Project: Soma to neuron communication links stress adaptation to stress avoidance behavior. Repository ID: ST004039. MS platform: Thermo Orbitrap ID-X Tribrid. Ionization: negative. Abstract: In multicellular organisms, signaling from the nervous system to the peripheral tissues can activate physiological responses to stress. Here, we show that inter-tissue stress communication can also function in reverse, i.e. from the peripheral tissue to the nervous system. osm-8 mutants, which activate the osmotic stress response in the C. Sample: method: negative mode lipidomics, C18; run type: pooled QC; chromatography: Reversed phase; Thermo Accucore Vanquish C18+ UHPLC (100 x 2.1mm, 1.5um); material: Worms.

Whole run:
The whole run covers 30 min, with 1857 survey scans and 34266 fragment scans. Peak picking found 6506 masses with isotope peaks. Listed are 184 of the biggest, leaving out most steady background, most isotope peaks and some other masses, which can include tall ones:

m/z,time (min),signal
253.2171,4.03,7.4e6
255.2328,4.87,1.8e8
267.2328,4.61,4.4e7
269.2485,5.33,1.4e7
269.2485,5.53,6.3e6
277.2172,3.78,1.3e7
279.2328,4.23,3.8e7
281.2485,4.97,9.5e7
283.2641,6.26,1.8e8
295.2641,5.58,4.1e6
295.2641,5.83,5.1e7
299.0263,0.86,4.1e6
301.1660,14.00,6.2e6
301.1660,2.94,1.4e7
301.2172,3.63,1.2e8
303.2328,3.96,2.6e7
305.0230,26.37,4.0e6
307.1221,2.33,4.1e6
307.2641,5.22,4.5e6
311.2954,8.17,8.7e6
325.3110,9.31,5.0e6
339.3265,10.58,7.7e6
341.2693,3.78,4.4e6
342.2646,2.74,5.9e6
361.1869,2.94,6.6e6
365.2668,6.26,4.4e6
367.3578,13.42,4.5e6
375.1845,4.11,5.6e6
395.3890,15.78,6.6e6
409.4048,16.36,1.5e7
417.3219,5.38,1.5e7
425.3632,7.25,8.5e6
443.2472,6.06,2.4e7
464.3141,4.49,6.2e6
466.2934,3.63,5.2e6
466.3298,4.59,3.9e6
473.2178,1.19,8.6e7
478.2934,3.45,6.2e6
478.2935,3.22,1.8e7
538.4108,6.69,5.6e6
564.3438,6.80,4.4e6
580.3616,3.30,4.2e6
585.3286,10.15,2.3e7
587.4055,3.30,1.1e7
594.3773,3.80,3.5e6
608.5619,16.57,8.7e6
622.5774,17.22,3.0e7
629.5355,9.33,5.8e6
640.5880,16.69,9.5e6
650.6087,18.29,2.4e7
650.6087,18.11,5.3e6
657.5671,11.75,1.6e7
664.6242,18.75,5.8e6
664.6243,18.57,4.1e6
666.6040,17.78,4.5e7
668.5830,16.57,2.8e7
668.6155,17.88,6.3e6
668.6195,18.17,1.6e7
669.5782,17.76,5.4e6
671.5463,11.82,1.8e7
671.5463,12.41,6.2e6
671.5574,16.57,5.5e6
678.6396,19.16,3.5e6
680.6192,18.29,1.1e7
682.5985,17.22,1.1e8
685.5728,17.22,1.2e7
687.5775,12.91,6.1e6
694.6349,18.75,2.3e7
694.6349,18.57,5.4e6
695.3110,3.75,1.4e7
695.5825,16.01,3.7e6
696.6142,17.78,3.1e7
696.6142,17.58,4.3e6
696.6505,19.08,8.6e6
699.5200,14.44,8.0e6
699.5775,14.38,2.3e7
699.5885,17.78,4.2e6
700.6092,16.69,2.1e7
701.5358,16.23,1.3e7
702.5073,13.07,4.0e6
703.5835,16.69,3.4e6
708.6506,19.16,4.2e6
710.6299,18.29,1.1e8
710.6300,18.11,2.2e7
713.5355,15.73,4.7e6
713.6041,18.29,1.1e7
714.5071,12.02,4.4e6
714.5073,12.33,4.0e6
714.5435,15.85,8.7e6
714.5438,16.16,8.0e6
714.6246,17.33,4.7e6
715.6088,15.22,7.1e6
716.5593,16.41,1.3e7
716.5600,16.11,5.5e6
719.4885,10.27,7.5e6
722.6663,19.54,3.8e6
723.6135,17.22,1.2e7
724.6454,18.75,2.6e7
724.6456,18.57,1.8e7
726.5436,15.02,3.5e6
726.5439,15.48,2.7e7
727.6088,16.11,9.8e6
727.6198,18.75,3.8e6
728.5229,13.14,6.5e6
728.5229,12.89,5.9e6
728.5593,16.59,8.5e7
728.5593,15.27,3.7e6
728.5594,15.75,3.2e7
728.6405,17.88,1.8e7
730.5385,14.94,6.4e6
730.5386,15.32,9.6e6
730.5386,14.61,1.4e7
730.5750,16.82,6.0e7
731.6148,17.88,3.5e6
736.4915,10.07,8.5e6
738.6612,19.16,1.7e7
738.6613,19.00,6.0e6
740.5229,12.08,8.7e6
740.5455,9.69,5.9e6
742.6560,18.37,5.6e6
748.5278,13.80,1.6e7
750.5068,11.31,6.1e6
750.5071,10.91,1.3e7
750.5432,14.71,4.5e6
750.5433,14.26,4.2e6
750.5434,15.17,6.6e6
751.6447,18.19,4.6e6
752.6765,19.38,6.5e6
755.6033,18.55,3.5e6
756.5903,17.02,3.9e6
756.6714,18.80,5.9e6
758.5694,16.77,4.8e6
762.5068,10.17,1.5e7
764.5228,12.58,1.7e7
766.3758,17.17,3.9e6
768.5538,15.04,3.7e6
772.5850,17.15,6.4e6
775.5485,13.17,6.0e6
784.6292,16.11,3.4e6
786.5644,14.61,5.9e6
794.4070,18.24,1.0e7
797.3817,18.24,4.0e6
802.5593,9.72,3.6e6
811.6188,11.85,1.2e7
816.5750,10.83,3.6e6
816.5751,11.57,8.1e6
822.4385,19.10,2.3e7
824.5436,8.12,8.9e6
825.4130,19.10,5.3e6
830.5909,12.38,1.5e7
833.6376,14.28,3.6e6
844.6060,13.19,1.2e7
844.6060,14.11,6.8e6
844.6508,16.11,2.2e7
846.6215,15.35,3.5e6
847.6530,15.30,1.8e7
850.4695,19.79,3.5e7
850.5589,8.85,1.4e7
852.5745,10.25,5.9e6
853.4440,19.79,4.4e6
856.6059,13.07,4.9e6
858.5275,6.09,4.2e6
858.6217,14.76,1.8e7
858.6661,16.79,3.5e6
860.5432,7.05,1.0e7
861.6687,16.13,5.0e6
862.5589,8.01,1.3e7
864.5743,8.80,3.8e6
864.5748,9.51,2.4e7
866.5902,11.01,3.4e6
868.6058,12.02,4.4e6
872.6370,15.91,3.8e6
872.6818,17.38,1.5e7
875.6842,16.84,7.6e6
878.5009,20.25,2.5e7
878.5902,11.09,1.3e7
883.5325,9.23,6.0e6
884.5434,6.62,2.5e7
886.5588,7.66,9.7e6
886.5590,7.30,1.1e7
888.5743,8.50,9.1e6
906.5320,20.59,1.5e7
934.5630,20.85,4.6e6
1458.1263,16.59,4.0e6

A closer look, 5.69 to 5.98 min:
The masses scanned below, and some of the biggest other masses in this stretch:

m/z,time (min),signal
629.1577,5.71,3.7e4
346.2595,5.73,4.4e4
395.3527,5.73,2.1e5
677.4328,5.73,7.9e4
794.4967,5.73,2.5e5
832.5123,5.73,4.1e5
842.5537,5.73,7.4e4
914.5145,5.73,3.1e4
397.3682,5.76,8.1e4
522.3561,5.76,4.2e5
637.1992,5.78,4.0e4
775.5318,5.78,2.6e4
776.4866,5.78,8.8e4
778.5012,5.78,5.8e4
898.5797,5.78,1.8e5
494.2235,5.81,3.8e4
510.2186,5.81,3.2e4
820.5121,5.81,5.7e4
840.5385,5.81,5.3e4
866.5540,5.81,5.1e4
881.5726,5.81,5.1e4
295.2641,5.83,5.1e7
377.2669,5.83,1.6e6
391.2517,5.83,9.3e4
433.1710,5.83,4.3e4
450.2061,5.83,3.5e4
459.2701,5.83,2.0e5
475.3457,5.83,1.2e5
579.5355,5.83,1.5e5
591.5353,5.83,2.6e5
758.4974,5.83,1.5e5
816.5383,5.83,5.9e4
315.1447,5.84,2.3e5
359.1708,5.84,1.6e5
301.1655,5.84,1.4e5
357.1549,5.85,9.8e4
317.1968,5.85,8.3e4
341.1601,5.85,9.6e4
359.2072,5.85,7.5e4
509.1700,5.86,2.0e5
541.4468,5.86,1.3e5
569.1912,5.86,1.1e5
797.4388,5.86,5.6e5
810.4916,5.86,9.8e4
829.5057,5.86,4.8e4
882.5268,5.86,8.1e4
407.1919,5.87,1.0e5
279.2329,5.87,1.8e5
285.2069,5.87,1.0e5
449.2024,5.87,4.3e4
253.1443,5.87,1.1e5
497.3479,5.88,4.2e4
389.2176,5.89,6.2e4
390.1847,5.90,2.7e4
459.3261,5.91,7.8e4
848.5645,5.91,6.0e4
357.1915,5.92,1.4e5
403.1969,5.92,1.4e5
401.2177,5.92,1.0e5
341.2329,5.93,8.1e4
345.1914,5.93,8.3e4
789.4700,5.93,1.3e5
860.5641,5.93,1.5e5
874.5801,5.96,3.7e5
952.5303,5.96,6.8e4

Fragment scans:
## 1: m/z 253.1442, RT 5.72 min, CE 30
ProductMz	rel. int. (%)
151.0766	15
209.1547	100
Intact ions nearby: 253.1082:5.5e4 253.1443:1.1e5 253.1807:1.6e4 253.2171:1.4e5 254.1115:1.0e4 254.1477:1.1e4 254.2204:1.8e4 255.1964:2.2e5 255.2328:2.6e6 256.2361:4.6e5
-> Ion formula C14H21O4-; adduct and structure open. (p = 0.98) The spectrum may be mixed.
Ranked candidates for C14H22O4 [M-H]-:
  C=C1C(=O)OC(CCCCCCCC)C1C(=O)O, p=9%
  none of these, p=91%
Peak assignments:
  m/z 209.1547 C13H21O2- (loss of CO2)
  m/z 151.0766 C9H11O2- (loss of C5H10O2)

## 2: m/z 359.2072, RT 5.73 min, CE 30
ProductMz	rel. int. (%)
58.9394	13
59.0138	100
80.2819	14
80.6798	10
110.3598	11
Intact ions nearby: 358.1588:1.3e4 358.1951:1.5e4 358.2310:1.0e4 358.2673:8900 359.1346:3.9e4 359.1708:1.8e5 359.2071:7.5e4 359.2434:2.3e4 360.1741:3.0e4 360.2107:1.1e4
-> Ion formula C18H31O7-; adduct and structure open. A better scan would help confirm this. (p = 0.95) The spectrum may be mixed.
Peak assignments:
  m/z 59.0138 C2H3O2-

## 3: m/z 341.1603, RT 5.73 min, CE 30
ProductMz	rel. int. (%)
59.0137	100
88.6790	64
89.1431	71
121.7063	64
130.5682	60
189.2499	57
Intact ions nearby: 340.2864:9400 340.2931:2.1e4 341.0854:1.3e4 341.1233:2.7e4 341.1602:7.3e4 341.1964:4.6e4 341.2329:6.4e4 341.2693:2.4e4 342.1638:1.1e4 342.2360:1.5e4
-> Ion formula C17H25O7-; adduct and structure open. A better scan would help confirm this. Much of the strong signal is not assigned to this ion. The spectrum may be mixed.

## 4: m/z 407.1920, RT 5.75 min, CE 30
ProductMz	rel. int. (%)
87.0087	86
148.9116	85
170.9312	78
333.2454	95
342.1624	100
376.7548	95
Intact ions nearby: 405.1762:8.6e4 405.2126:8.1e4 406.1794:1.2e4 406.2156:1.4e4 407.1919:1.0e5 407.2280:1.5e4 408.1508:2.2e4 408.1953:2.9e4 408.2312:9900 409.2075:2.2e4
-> Best ion formula, uncertain: C18H31O10-. A better scan would help confirm this. Much of the strong signal is not assigned to this ion.

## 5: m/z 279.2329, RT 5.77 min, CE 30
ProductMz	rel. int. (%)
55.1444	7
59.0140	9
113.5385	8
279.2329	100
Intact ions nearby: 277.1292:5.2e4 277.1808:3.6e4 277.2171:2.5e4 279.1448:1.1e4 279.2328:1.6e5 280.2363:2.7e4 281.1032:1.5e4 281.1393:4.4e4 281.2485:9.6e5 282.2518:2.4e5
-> Best ion formula, uncertain: C18H31O2-. A better scan would help confirm this.

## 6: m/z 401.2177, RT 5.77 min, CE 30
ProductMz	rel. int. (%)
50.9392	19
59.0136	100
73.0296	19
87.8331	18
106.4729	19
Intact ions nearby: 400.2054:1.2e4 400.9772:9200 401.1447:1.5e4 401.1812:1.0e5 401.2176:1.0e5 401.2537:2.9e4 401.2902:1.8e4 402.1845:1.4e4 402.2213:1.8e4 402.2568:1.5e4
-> Ion formula C20H33O8-; adduct and structure open. (p = 1.00) The spectrum may be mixed.
Peak assignments:
  m/z 73.0296 C3H5O2-
  m/z 59.0136 C2H3O2-

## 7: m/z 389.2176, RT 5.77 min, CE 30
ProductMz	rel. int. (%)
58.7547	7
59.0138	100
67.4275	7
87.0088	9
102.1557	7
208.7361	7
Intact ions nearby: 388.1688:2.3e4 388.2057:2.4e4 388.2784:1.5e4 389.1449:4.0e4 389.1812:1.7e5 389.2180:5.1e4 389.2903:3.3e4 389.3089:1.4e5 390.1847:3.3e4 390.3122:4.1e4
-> Ion formula C19H33O8-; adduct and structure open. (p = 0.95) The spectrum may be mixed.
Peak assignments:
  m/z 87.0088 C3H3O3-
  m/z 59.0138 C2H3O2-

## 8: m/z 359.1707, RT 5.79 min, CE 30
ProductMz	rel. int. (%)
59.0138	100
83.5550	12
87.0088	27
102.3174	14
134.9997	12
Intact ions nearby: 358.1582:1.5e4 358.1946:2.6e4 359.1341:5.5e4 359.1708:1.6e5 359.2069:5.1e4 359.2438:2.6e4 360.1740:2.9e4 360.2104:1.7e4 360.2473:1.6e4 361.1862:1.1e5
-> Ion formula C17H27O8-; adduct and structure open. (p = 0.91).
Peak assignments:
  m/z 87.0088 C3H3O3-
  m/z 59.0138 C2H3O2-

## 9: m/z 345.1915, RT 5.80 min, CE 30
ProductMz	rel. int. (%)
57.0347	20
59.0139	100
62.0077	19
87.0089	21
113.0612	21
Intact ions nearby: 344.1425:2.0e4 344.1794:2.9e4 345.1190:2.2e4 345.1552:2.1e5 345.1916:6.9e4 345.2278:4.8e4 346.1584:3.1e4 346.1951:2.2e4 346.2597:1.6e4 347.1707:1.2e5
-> Ion formula C17H29O7-; adduct and structure open. (p = 0.98).
Peak assignments:
  m/z 113.0612 C6H9O2-
  m/z 87.0089 C3H3O3-
  m/z 59.0139 C2H3O2-
  m/z 57.0347 C3H5O-

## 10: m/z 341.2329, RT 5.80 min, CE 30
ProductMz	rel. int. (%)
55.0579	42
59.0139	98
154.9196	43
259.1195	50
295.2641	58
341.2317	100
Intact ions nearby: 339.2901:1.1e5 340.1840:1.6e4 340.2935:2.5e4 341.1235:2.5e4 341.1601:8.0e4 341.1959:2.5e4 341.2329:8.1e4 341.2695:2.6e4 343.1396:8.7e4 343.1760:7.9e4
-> Best ion formula, uncertain: C19H33O5-. The spectrum may be mixed.

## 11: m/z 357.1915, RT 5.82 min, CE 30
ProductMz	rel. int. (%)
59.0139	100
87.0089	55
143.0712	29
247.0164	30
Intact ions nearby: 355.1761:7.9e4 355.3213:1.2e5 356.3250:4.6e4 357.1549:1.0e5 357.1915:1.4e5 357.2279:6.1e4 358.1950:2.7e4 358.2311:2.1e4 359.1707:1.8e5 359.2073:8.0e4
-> Ion formula C18H29O7-; adduct and structure open. (p = 0.94).
Peak assignments:
  m/z 143.0712 C7H11O3-
  m/z 87.0089 C3H3O3-
  m/z 59.0139 C2H3O2-

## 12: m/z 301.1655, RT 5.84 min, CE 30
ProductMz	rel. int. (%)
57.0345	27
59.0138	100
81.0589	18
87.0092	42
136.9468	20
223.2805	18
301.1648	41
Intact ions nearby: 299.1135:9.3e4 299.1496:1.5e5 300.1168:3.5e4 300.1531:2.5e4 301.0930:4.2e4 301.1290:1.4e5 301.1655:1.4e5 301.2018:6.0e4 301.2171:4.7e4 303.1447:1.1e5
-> Ion formula C15H25O6-; adduct and structure open. (p = 0.99).
Peak assignments:
  m/z 301.1648 C15H25O6- (precursor)
  m/z 87.0092 C3H3O3-
  m/z 59.0138 C2H3O2-
  m/z 57.0345 C3H5O-

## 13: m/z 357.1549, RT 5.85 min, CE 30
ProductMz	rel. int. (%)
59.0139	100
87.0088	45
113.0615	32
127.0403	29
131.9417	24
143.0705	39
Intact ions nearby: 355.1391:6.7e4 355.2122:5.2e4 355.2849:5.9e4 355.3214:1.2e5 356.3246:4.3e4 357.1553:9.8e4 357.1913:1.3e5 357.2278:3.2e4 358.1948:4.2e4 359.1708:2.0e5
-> Ion formula C17H25O8-; adduct and structure open. (p = 0.95).
Peak assignments:
  m/z 143.0705 C7H11O3-
  m/z 127.0403 C6H7O3-
  m/z 113.0615 C6H9O2-
  m/z 87.0088 C3H3O3-
  m/z 59.0139 C2H3O2-

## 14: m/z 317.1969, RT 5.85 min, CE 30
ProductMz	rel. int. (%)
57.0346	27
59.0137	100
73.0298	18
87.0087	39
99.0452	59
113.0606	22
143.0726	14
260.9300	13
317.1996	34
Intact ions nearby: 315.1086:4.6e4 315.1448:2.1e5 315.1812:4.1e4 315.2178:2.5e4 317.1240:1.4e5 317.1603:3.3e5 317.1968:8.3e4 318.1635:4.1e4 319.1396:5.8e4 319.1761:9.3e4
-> Ion formula C16H29O6-; adduct and structure open. (p = 0.98).
Peak assignments:
  m/z 317.1996 C16H29O6- (precursor)
  m/z 113.0606 C6H9O2-
  m/z 99.0452 C5H7O2-
  m/z 87.0087 C3H3O3-
  m/z 73.0298 C3H5O2-
  m/z 59.0137 C2H3O2-
  m/z 57.0346 C3H5O-

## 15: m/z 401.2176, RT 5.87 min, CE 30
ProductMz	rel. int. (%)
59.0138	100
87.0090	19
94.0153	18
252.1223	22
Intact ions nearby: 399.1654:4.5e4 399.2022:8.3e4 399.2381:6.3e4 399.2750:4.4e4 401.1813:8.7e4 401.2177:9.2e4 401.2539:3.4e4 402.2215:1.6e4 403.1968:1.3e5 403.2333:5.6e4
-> Ion formula C20H33O8-; adduct and structure open. (p = 0.98).
Peak assignments:
  m/z 87.0090 C3H3O3-
  m/z 59.0138 C2H3O2-

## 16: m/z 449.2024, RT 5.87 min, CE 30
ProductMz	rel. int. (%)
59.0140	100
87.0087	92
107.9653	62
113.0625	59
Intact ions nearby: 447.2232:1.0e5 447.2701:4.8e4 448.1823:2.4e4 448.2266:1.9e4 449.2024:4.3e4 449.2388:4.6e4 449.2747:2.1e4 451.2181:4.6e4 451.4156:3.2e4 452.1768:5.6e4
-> Ion formula C20H33O11-; adduct and structure open. This ion alone may not settle the call. (p = 0.93).
Peak assignments:
  m/z 87.0087 C3H3O3-
  m/z 59.0140 C2H3O2-

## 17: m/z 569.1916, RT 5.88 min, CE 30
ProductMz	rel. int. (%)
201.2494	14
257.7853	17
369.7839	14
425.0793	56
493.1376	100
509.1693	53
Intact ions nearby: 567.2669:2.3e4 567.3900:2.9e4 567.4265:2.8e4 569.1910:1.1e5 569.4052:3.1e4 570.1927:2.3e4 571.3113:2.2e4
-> Candidate ion formulas, none certain: C33H30FN2O4S- 0.32. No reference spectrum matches.

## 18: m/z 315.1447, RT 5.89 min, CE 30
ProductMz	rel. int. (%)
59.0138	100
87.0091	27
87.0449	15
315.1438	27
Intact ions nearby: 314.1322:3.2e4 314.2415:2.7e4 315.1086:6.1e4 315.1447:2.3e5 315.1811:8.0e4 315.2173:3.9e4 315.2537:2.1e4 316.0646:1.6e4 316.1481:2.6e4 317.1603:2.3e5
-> Ion formula C15H23O7-; adduct and structure open. (p = 0.95).
Peak assignments:
  m/z 315.1438 C15H23O7- (precursor)
  m/z 87.0449 C4H7O2-
  m/z 87.0091 C3H3O3-
  m/z 59.0138 C2H3O2-

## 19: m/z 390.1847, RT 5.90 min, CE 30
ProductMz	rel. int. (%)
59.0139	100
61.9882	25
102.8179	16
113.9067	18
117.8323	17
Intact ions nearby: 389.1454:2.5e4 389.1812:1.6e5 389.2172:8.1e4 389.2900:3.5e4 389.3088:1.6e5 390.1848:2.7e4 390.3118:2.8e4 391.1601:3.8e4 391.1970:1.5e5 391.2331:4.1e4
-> Ion formula C18H29O9-; adduct and structure open. What was isolated is the M+1 isotope of that ion. (p = 0.92) The spectrum may be mixed.

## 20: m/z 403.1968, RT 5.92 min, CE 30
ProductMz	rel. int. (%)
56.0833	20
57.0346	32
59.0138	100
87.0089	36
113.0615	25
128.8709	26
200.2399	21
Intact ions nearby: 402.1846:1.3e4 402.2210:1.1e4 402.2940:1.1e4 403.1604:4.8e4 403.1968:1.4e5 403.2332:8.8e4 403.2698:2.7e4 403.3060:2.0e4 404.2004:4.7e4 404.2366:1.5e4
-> Ion formula C19H31O9-; adduct and structure open. (p = 0.96).
Peak assignments:
  m/z 113.0615 C6H9O2-
  m/z 87.0089 C3H3O3-
  m/z 59.0138 C2H3O2-
  m/z 57.0346 C3H5O-

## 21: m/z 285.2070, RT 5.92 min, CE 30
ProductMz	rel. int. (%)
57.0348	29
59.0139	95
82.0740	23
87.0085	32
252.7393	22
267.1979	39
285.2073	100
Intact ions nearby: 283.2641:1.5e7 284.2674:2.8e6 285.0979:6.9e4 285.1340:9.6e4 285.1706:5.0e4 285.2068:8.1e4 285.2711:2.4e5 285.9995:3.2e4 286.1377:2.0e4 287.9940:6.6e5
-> Ion formula C16H29O4-; adduct and structure open. (p = 0.99).
Peak assignments:
  m/z 285.2073 C16H29O4- (precursor)
  m/z 87.0085 C3H3O3- (loss of C13H26O)
  m/z 59.0139 C2H3O2-
  m/z 57.0348 C3H5O-

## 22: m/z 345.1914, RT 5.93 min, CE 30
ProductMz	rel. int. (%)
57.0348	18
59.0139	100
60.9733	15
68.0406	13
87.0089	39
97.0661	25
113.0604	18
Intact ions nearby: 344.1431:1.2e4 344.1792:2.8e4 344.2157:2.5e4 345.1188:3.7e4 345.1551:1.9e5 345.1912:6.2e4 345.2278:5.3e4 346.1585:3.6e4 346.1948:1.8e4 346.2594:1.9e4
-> Ion formula C17H29O7-; adduct and structure open. (p = 0.98).
Peak assignments:
  m/z 113.0604 C6H9O2-
  m/z 97.0661 C6H9O-
  m/z 87.0089 C3H3O3-
  m/z 59.0139 C2H3O2-
  m/z 57.0348 C3H5O-

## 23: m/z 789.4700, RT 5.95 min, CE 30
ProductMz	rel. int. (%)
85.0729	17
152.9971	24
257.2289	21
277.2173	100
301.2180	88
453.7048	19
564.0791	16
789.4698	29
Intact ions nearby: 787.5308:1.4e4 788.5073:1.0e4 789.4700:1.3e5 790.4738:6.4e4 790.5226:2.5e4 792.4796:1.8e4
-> PG 18:3_20:5, C44H71O10P, [M-H]-; phosphatidylglycerol (or its isomer BMP) by its class-specific fragments.
Peak assignments:
  m/z 789.4698 C44H70O10P- (precursor)
  m/z 301.2180 C20H29O2-
  m/z 277.2173 C18H29O2-

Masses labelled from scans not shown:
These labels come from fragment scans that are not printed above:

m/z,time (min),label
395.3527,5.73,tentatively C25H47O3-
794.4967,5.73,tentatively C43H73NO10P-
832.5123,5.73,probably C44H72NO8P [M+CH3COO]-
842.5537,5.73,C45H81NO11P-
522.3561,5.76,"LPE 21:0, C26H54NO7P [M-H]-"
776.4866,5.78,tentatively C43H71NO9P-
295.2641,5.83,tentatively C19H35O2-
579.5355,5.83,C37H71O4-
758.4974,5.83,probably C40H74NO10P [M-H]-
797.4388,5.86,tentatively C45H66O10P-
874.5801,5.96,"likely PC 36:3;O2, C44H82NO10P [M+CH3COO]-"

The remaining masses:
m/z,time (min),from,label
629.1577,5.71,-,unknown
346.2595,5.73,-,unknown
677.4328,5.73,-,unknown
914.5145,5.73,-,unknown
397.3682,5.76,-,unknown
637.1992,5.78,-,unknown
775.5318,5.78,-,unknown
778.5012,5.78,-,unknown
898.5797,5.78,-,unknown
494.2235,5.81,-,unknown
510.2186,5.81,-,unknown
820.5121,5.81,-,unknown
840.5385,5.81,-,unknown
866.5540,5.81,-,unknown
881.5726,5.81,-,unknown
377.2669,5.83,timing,probably [M-H+CH3COONa]- of the molecule that gives 295.2641 (tentatively C19H36O2)
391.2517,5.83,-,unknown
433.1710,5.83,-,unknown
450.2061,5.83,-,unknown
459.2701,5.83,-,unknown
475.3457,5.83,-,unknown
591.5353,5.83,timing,probably [2M-H]- of the molecule that gives 295.2641 (tentatively C19H36O2)
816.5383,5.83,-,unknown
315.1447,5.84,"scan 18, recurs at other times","C15H23O7- (perhaps background, or a peak's tail)"
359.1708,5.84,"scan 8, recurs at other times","C17H27O8- (perhaps background, or a peak's tail)"
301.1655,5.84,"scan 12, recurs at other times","C15H25O6- (perhaps background, or a peak's tail)"
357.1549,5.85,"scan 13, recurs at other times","C17H25O8- (perhaps background, or a peak's tail)"
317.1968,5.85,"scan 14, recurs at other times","C16H29O6- (perhaps background, or a peak's tail)"
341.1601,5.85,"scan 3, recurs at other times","probably C17H25O7- (the spectrum may be mixed) (perhaps background, or a peak's tail)"
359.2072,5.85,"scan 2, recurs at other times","probably C18H31O7- (the spectrum may be mixed) (perhaps background, or a peak's tail)"
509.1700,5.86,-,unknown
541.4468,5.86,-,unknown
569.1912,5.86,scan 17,unknown
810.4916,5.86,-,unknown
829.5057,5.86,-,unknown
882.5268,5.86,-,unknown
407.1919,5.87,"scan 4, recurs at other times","tentatively C18H31O10- (the spectrum may be mixed) (perhaps background, or a peak's tail)"
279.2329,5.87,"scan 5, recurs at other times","tentatively C18H31O2- (perhaps background, or a peak's tail)"
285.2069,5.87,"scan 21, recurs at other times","C16H29O4- (perhaps background, or a peak's tail)"
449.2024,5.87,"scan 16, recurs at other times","probably C20H33O11- (perhaps background, or a peak's tail)"
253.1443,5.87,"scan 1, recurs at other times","C14H21O4- (the spectrum may be mixed) (perhaps background, or a peak's tail)"
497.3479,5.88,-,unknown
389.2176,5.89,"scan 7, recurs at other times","C19H33O8- (the spectrum may be mixed) (perhaps background, or a peak's tail)"
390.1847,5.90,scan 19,perhaps an isotope peak of C18H29O9-
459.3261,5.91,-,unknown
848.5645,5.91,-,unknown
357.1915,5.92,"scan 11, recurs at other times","C18H29O7- (perhaps background, or a peak's tail)"
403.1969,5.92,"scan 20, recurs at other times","C19H31O9- (perhaps background, or a peak's tail)"
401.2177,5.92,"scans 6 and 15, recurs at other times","C20H33O8- (the spectrum may be mixed) (perhaps background, or a peak's tail)"
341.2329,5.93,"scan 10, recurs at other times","tentatively C19H33O5- (the spectrum may be mixed) (perhaps background, or a peak's tail)"
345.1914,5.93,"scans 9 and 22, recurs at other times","C17H29O7- (perhaps background, or a peak's tail)"
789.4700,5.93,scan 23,"PG 18:3_20:5 or its isomer BMP, C44H71O10P [M-H]-"
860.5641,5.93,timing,probably [M+HCOO]- of the molecule that gives 874.5801 (likely PC 36:3;O2)
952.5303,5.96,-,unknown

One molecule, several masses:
- At 5.83 min, 3 masses probably come from one molecule, C19H36O2: 295.2641 [M-H]-, 377.2669 [M-H+CH3COONa]- and 591.5353 [2M-H]-.
- At 5.96 min, 2 masses probably come from one molecule, likely PC 36:3;O2 (C44H82NO10P): 874.5801 [M+CH3COO]- and 860.5641 [M+HCOO]-.